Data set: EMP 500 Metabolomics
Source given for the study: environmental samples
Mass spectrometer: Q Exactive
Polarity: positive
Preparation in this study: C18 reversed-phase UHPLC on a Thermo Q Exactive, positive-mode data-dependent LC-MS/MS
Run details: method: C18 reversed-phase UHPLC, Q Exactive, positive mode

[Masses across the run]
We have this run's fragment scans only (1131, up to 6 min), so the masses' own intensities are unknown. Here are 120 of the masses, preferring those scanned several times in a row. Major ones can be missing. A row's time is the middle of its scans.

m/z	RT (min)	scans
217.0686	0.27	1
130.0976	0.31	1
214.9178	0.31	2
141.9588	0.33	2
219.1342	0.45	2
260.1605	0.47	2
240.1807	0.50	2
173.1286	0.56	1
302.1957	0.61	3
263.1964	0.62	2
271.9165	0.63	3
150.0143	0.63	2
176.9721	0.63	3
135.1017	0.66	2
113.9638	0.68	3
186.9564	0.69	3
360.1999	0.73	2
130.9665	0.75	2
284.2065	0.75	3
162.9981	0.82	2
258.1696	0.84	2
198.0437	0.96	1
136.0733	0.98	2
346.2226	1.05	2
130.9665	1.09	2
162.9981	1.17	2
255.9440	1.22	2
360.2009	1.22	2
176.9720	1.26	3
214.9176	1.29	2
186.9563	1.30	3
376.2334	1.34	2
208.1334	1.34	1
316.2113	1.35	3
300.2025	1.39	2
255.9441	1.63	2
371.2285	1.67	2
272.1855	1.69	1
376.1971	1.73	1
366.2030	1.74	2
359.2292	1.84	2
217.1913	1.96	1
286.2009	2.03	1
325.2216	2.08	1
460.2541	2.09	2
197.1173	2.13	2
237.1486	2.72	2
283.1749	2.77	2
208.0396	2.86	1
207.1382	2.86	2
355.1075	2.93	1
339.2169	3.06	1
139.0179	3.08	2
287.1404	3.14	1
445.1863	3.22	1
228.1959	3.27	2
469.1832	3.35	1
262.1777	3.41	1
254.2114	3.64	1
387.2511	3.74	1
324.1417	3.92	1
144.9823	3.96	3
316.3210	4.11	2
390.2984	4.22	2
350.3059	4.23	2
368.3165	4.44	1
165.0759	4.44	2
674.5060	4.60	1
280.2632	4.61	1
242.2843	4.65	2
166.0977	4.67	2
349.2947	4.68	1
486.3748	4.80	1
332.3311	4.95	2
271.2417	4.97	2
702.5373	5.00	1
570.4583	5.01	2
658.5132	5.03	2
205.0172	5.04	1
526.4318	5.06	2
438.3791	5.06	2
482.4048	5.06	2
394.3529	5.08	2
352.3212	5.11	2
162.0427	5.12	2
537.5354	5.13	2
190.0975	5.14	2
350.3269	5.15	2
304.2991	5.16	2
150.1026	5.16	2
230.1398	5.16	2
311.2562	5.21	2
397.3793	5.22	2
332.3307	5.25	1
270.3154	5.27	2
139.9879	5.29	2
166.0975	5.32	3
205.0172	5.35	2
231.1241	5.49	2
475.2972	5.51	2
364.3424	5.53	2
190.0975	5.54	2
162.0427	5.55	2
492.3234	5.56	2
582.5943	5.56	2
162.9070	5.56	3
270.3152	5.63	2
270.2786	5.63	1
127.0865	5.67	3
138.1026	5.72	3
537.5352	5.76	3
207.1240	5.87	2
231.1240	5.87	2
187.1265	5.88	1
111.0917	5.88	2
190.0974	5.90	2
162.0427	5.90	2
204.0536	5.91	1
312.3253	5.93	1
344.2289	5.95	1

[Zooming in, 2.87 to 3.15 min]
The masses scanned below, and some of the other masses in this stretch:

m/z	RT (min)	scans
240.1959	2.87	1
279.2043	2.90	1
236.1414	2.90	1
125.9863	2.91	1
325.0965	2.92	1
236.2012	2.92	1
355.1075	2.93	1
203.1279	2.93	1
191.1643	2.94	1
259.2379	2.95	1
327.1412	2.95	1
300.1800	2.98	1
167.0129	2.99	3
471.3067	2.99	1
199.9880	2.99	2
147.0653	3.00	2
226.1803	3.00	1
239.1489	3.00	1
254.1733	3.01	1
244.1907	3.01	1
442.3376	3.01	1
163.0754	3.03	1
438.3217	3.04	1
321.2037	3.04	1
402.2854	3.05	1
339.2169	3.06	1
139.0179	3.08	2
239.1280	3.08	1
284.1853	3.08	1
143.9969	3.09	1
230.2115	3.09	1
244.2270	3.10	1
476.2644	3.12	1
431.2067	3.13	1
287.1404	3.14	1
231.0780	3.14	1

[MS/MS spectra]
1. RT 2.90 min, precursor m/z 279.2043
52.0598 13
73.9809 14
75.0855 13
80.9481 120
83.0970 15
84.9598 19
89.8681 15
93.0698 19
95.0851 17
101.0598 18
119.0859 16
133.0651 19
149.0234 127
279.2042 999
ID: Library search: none. No formula scored well. Fragments with one fitting formula: 101.0598 C5H9O2+, 95.0851 C7H11+.

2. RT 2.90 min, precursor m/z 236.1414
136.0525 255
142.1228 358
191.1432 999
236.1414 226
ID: Best ion formula, uncertain: C11H23ClNO2+. A better scan would help confirm this.
Peak formulas, by exact mass:
  136.0525: C5H11ClNO+
  142.1228: C8H16NO+
  236.1414: C11H23ClNO2+ precursor
Candidates for C11H22ClNO2 [M+H]+, with the chance of each:
  CC1(C)CC(O)CC(C)(C)N1OCCCl (in silico) 0.12
  other 0.88

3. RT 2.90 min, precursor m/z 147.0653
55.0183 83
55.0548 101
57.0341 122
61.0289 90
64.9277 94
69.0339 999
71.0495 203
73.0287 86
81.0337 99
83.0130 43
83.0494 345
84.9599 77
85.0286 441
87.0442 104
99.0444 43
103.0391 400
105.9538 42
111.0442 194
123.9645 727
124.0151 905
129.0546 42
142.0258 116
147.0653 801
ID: Ion formula C6H11O4+; adduct and structure open. May be an in-source fragment.
Peak formulas, by exact mass:
  55.0183: C3H3O+
  55.0548: C4H7+
  57.0341: C3H5O+
  61.0289: C2H5O2+
  69.0339: C4H5O+
  71.0495: C4H7O+
  73.0287: C3H5O2+
  81.0337: C5H5O+
  83.0130: C4H3O2+
  83.0494: C5H7O+
  85.0286: C4H5O2+
  87.0442: C4H7O2+
  99.0444: C5H7O2+
  103.0391: C4H7O3+
  111.0442: C6H7O2+
  129.0546: C6H9O3+
  147.0653: C6H11O4+ precursor

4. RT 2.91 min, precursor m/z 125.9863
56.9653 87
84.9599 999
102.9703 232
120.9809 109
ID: Probably not a sample metabolite as such: calcium adduct ion, CaC3H4NO2+.

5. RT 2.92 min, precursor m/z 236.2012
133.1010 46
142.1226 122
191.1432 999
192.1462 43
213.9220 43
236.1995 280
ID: Ion formula C15H26NO+; adduct and structure open.
Peak formulas, by exact mass:
  133.1010: C10H13+
  142.1226: C8H16NO+
  191.1432: C13H19O+
  236.1995: C15H26NO+ precursor

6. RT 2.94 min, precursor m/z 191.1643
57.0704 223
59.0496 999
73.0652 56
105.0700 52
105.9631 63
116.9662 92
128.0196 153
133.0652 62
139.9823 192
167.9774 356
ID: Likely formula C10H22O3 ([M+H]+, ion C10H23O3+). Likely class: Organooxygen compounds.
Peak formulas, by exact mass:
  57.0704: C4H9+
  59.0496: C3H7O+
  73.0652: C4H9O+
Candidates for C10H22O3 [M+H]+, with the chance of each:
  1-(1-butoxypropan-2-yloxy)propan-2-ol, CCCCOCC(C)OCC(C)O 0.21
  3-(3-butoxypropoxy)propan-1-ol, CCCCOCCCOCCCO (in silico) 0.05
  2-(2-butoxypropoxy)propan-1-ol, CCCCOC(C)COC(C)CO 0.04
  other 0.70

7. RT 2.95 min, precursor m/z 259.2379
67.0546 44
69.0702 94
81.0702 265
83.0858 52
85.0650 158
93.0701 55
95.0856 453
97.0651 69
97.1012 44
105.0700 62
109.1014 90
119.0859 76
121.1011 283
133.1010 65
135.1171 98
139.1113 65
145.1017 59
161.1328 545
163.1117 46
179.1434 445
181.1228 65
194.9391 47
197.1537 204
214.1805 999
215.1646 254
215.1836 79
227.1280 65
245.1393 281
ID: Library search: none. No formula scored well. Losses from the precursor: C2H7N to 214.1805. Fragments with one fitting formula: 109.1014 C8H13+, 95.0856 C7H11+, 85.0650 C5H9O+, 83.0858 C6H11+, 81.0702 C6H9+, 69.0702 C5H9+.

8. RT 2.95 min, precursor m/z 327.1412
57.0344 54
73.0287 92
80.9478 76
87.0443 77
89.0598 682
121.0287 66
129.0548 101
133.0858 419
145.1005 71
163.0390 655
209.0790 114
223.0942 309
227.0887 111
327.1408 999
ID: Likely formula C14H24O7 ([M+Na]+, ion C14H24NaO7+). A better scan would help confirm this.
Peak formulas, by exact mass:
  57.0344: C3H5O+
  73.0287: C3H5O2+
  87.0443: C4H7O2+
  89.0598: C4H9O2+
  121.0287: C7H5O2+
  129.0548: C6H9O3+
  133.0858: C6H13O3+
  145.1005: C11H13+
  163.0390: C9H7O3+
  209.0790: C9H14NaO4+
  223.0942: C10H16NaO4+
  227.0887: C9H16NaO5+
  327.1408: C14H24NaO7+ precursor
Candidates for C14H24O7 [M+Na]+, with the chance of each:
  CCOC(=O)CC(C)OC(=O)CC(C)OC(=O)CC(C)O 0.21
  6-[4-(4-hydroxybutanoyloxy)butanoyloxy]hexanoic acid, O=C(O)CCCCCOC(=O)CCCOC(=O)CCCO 0.03
  other 0.76

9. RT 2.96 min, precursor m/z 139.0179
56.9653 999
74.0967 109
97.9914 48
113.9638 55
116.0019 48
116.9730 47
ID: Likely inorganic or metal-containing ion.

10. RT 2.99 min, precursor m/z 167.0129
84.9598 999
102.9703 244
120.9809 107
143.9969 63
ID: Likely inorganic or metal-containing ion.

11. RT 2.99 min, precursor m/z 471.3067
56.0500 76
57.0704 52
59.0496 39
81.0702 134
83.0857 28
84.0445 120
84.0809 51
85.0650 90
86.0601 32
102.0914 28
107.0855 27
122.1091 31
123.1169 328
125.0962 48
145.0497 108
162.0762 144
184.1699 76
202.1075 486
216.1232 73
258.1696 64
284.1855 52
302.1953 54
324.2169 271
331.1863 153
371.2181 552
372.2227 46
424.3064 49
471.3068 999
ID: Best ion formula, uncertain: C24H43N2O7+.
Peak formulas, by exact mass:
  56.0500: C3H6N+
  57.0704: C4H9+
  59.0496: C3H7O+
  81.0702: C6H9+
  83.0857: C6H11+
  84.0445: C4H6NO+
  84.0809: C5H10N+
  85.0650: C5H9O+
  86.0601: C4H8NO+
  102.0914: C5H12NO+
  107.0855: C8H11+
  123.1169: C9H15+
  125.0962: C8H13O+
  145.0497: C6H9O4+
  162.0762: C6H12NO4+
  184.1699: C11H22NO+
  202.1075: C9H16NO4+
  216.1232: C10H18NO4+
  258.1696: C13H24NO4+
  284.1855: C15H26NO4+
  302.1953: C15H28NO5+
  324.2169: C18H30NO4+
  331.1863: C15H27N2O6+
  371.2181: C18H31N2O6+
  471.3068: C24H43N2O7+ precursor

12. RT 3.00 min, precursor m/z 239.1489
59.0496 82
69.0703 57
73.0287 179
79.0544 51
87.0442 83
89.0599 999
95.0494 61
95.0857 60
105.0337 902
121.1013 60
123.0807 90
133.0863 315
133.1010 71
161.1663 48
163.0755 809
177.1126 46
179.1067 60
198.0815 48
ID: Likely pentaethylene glycol, OCCOCCOCCOCCOCCO or a close isomer (C10H22O6, [M+H]+). Likely class: Organooxygen compounds.
Peak formulas, by exact mass:
  59.0496: C3H7O+
  69.0703: C5H9+
  73.0287: C3H5O2+
  79.0544: C6H7+
  87.0442: C4H7O2+
  89.0599: C4H9O2+
  95.0494: C6H7O+
  95.0857: C7H11+
  105.0337: C7H5O+
  121.1013: C9H13+
  123.0807: C8H11O+
  133.0863: C6H13O3+
  177.1126: C8H17O4+
Candidates for C10H22O6 [M+H]+, with the chance of each:
  pentaethylene glycol, OCCOCCOCCOCCOCCO 0.42
  other 0.58

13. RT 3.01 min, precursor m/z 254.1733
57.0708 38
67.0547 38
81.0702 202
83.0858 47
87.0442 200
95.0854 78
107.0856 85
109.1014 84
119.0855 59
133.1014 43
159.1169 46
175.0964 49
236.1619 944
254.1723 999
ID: Best ion formula, uncertain: C12H25NNaO3+.
Peak formulas, by exact mass:
  57.0708: C4H9+
  67.0547: C5H7+
  81.0702: C6H9+
  83.0858: C6H11+
  87.0442: C4H7O2+
  95.0854: C7H11+
  107.0856: C8H11+
  109.1014: C8H13+
  119.0855: C9H11+
  133.1014: C10H13+
  159.1169: C12H15+
  236.1619: C12H23NNaO2+
  254.1723: C12H25NNaO3+ precursor

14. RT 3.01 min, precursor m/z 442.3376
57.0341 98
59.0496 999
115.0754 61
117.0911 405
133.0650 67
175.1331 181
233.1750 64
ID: [M+NH4]+ of C21H44O8, probably PPG (7), CC(O)COC(C)COC(C)COC(C)COC(C)COC(C)COC(C)CO. Likely class: Organooxygen compounds.
Peak formulas, by exact mass:
  57.0341: C3H5O+
  59.0496: C3H7O+
  115.0754: C6H11O2+
  117.0911: C6H13O2+
  133.0650: C9H9O+
  175.1331: C9H19O3+
  233.1750: C12H25O4+
Candidates for C21H44O8 [M+NH4]+, with the chance of each:
  PPG (7), CC(O)COC(C)COC(C)COC(C)COC(C)COC(C)COC(C)CO 0.75
  CC(O)COCC(C)OCC(C)OCC(C)OCC(C)OCC(C)OCC(C)O 0.03
  other 0.22

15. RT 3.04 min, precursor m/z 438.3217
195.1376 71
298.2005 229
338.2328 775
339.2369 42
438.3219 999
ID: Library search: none. Ranked ion formulas (unconfirmed): C25H44NO5+, score 0.89. Under C25H44NO5+: fragments: 338.2328 C19H32NO4+, 298.2005 C16H28NO4+, 195.1376 C12H19O2+.

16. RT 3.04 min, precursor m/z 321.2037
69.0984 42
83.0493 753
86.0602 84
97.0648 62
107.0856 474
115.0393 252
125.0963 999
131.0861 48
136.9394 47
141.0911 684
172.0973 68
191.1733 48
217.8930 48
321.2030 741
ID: Best ion formula, uncertain: C17H30NaO4+. Another ion of the same compound would help confirm this.
Peak formulas, by exact mass:
  83.0493: C5H7O+
  97.0648: C6H9O+
  107.0856: C8H11+
  115.0393: C5H7O3+
  125.0963: C8H13O+
  131.0861: C10H11+
  141.0911: C8H13O2+
  321.2030: C17H30NaO4+ precursor

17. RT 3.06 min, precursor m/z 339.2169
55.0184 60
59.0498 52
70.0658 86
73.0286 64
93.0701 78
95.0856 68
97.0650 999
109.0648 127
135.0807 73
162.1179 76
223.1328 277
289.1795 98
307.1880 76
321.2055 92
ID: Ion formula C19H31O5+; adduct and structure open.
Peak formulas, by exact mass:
  55.0184: C3H3O+
  59.0498: C3H7O+
  73.0286: C3H5O2+
  93.0701: C7H9+
  95.0856: C7H11+
  97.0650: C6H9O+
  109.0648: C7H9O+
  135.0807: C9H11O+
  223.1328: C13H19O3+
  289.1795: C18H25O3+
  321.2055: C19H29O4+

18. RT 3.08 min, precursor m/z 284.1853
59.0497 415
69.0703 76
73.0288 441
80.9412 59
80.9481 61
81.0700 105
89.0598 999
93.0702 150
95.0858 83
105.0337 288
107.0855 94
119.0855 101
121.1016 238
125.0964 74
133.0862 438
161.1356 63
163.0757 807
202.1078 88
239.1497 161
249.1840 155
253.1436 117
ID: Likely formula C15H22O4 ([M+NH4]+, ion C15H26NO4+). A better scan would help confirm this.
Peak formulas, by exact mass:
  59.0497: C3H7O+
  69.0703: C5H9+
  73.0288: C3H5O2+
  81.0700: C6H9+
  93.0702: C7H9+
  95.0858: C7H11+
  105.0337: C7H5O+
  107.0855: C8H11+
  119.0855: C9H11+
  121.1016: C9H13+
  125.0964: C8H13O+
  202.1078: C9H16NO4+
  253.1436: C14H21O4+

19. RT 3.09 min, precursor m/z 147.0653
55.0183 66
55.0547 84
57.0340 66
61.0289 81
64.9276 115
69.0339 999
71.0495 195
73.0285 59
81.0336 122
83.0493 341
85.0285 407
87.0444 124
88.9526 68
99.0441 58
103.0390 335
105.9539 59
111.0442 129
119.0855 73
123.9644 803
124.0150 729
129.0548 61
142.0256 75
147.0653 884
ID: Ion formula C6H11O4+; adduct and structure open.
Peak formulas, by exact mass:
  55.0183: C3H3O+
  55.0547: C4H7+
  57.0340: C3H5O+
  61.0289: C2H5O2+
  69.0339: C4H5O+
  71.0495: C4H7O+
  73.0285: C3H5O2+
  81.0336: C5H5O+
  83.0493: C5H7O+
  85.0285: C4H5O2+
  87.0444: C4H7O2+
  99.0441: C5H7O2+
  103.0390: C4H7O3+
  111.0442: C6H7O2+
  129.0548: C6H9O3+
  147.0653: C6H11O4+ precursor
Candidates, with the chance of each:
  Isosorbide, OC1COC2C(O)COC12 as [M+H]+ 0.21
  1,5-anhydro-glucitol, OCC1OCC(O)C(O)C1O as [M+H-H2O]+ 0.08
  Arabino-2-deoxyhexose, OCC1OC(O)CC(O)C1O as [M+H-H2O]+ 0.07
  2-[(1R)-1,2-dihydroxyethyl]oxolane-3,4-diol, OCC(O)C1OCC(O)C1O as [M+H-H2O]+ 0.05
  5-[(1R)-1,2-dihydroxyethyl]oxolane-2,4-diol, OCC(O)C1OC(O)CC1O as [M+H-H2O]+ 0.03
  other 0.56

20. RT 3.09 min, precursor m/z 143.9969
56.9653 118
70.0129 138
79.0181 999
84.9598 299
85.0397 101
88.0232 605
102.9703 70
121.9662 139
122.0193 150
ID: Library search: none. No formula scored well. Fragments with one fitting formula: 79.0181 C5H3O+.

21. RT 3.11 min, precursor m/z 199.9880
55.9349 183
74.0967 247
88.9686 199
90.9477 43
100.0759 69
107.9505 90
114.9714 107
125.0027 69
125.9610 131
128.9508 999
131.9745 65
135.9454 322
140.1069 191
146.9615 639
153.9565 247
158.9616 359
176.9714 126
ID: Likely inorganic or metal-containing ion.

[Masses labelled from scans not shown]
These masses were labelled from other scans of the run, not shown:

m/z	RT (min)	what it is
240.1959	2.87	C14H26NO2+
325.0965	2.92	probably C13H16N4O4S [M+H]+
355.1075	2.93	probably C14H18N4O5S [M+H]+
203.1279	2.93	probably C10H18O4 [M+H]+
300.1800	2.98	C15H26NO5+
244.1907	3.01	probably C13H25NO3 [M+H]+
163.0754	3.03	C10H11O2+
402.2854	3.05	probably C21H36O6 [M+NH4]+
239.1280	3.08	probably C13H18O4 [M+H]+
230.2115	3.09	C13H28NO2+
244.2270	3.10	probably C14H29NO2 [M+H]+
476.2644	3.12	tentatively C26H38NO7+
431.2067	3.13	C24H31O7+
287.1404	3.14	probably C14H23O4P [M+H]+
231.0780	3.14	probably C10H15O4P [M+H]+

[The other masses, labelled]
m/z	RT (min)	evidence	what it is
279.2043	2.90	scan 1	not assigned
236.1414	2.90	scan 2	tentatively C11H23ClNO2+
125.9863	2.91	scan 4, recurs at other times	probably a calcium adduct ion (perhaps background, or a peak's tail)
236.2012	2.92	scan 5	C15H26NO+
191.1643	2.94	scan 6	probably C10H22O3 [M+H]+
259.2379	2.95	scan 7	not assigned
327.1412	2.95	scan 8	probably C14H24O7 [M+Na]+
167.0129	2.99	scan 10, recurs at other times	probably an inorganic or metal-containing ion (perhaps background, or a peak's tail)
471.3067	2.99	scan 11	tentatively C24H43N2O7+
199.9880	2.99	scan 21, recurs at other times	probably an inorganic or metal-containing ion (perhaps background, or a peak's tail)
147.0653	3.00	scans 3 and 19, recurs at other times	C6H11O4+ (perhaps background, or a peak's tail)
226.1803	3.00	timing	probably [M+H-H2O]+ of the molecule that gives 244.1907 (C13H25NO3)
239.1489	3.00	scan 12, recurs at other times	likely pentaethylene glycol or an isomer, C10H22O6 [M+H]+, usually a lab contaminant (perhaps background, or a peak's tail)
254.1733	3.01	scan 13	tentatively C12H25NNaO3+
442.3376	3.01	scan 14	likely PPG (7), C21H44O8 [M+NH4]+, usually a lab contaminant
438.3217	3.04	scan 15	not assigned
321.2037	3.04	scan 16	tentatively C17H30NaO4+
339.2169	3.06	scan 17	C19H31O5+
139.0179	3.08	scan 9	probably an inorganic or metal-containing ion
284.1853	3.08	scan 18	probably C15H22O4 [M+NH4]+
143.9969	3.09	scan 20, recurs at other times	not assigned (perhaps background, or a peak's tail)

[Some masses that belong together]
- At 3.01 min, 2 masses probably come from one molecule, C13H25NO3: 244.1907 [M+H]+ and 226.1803 [M+H-H2O]+.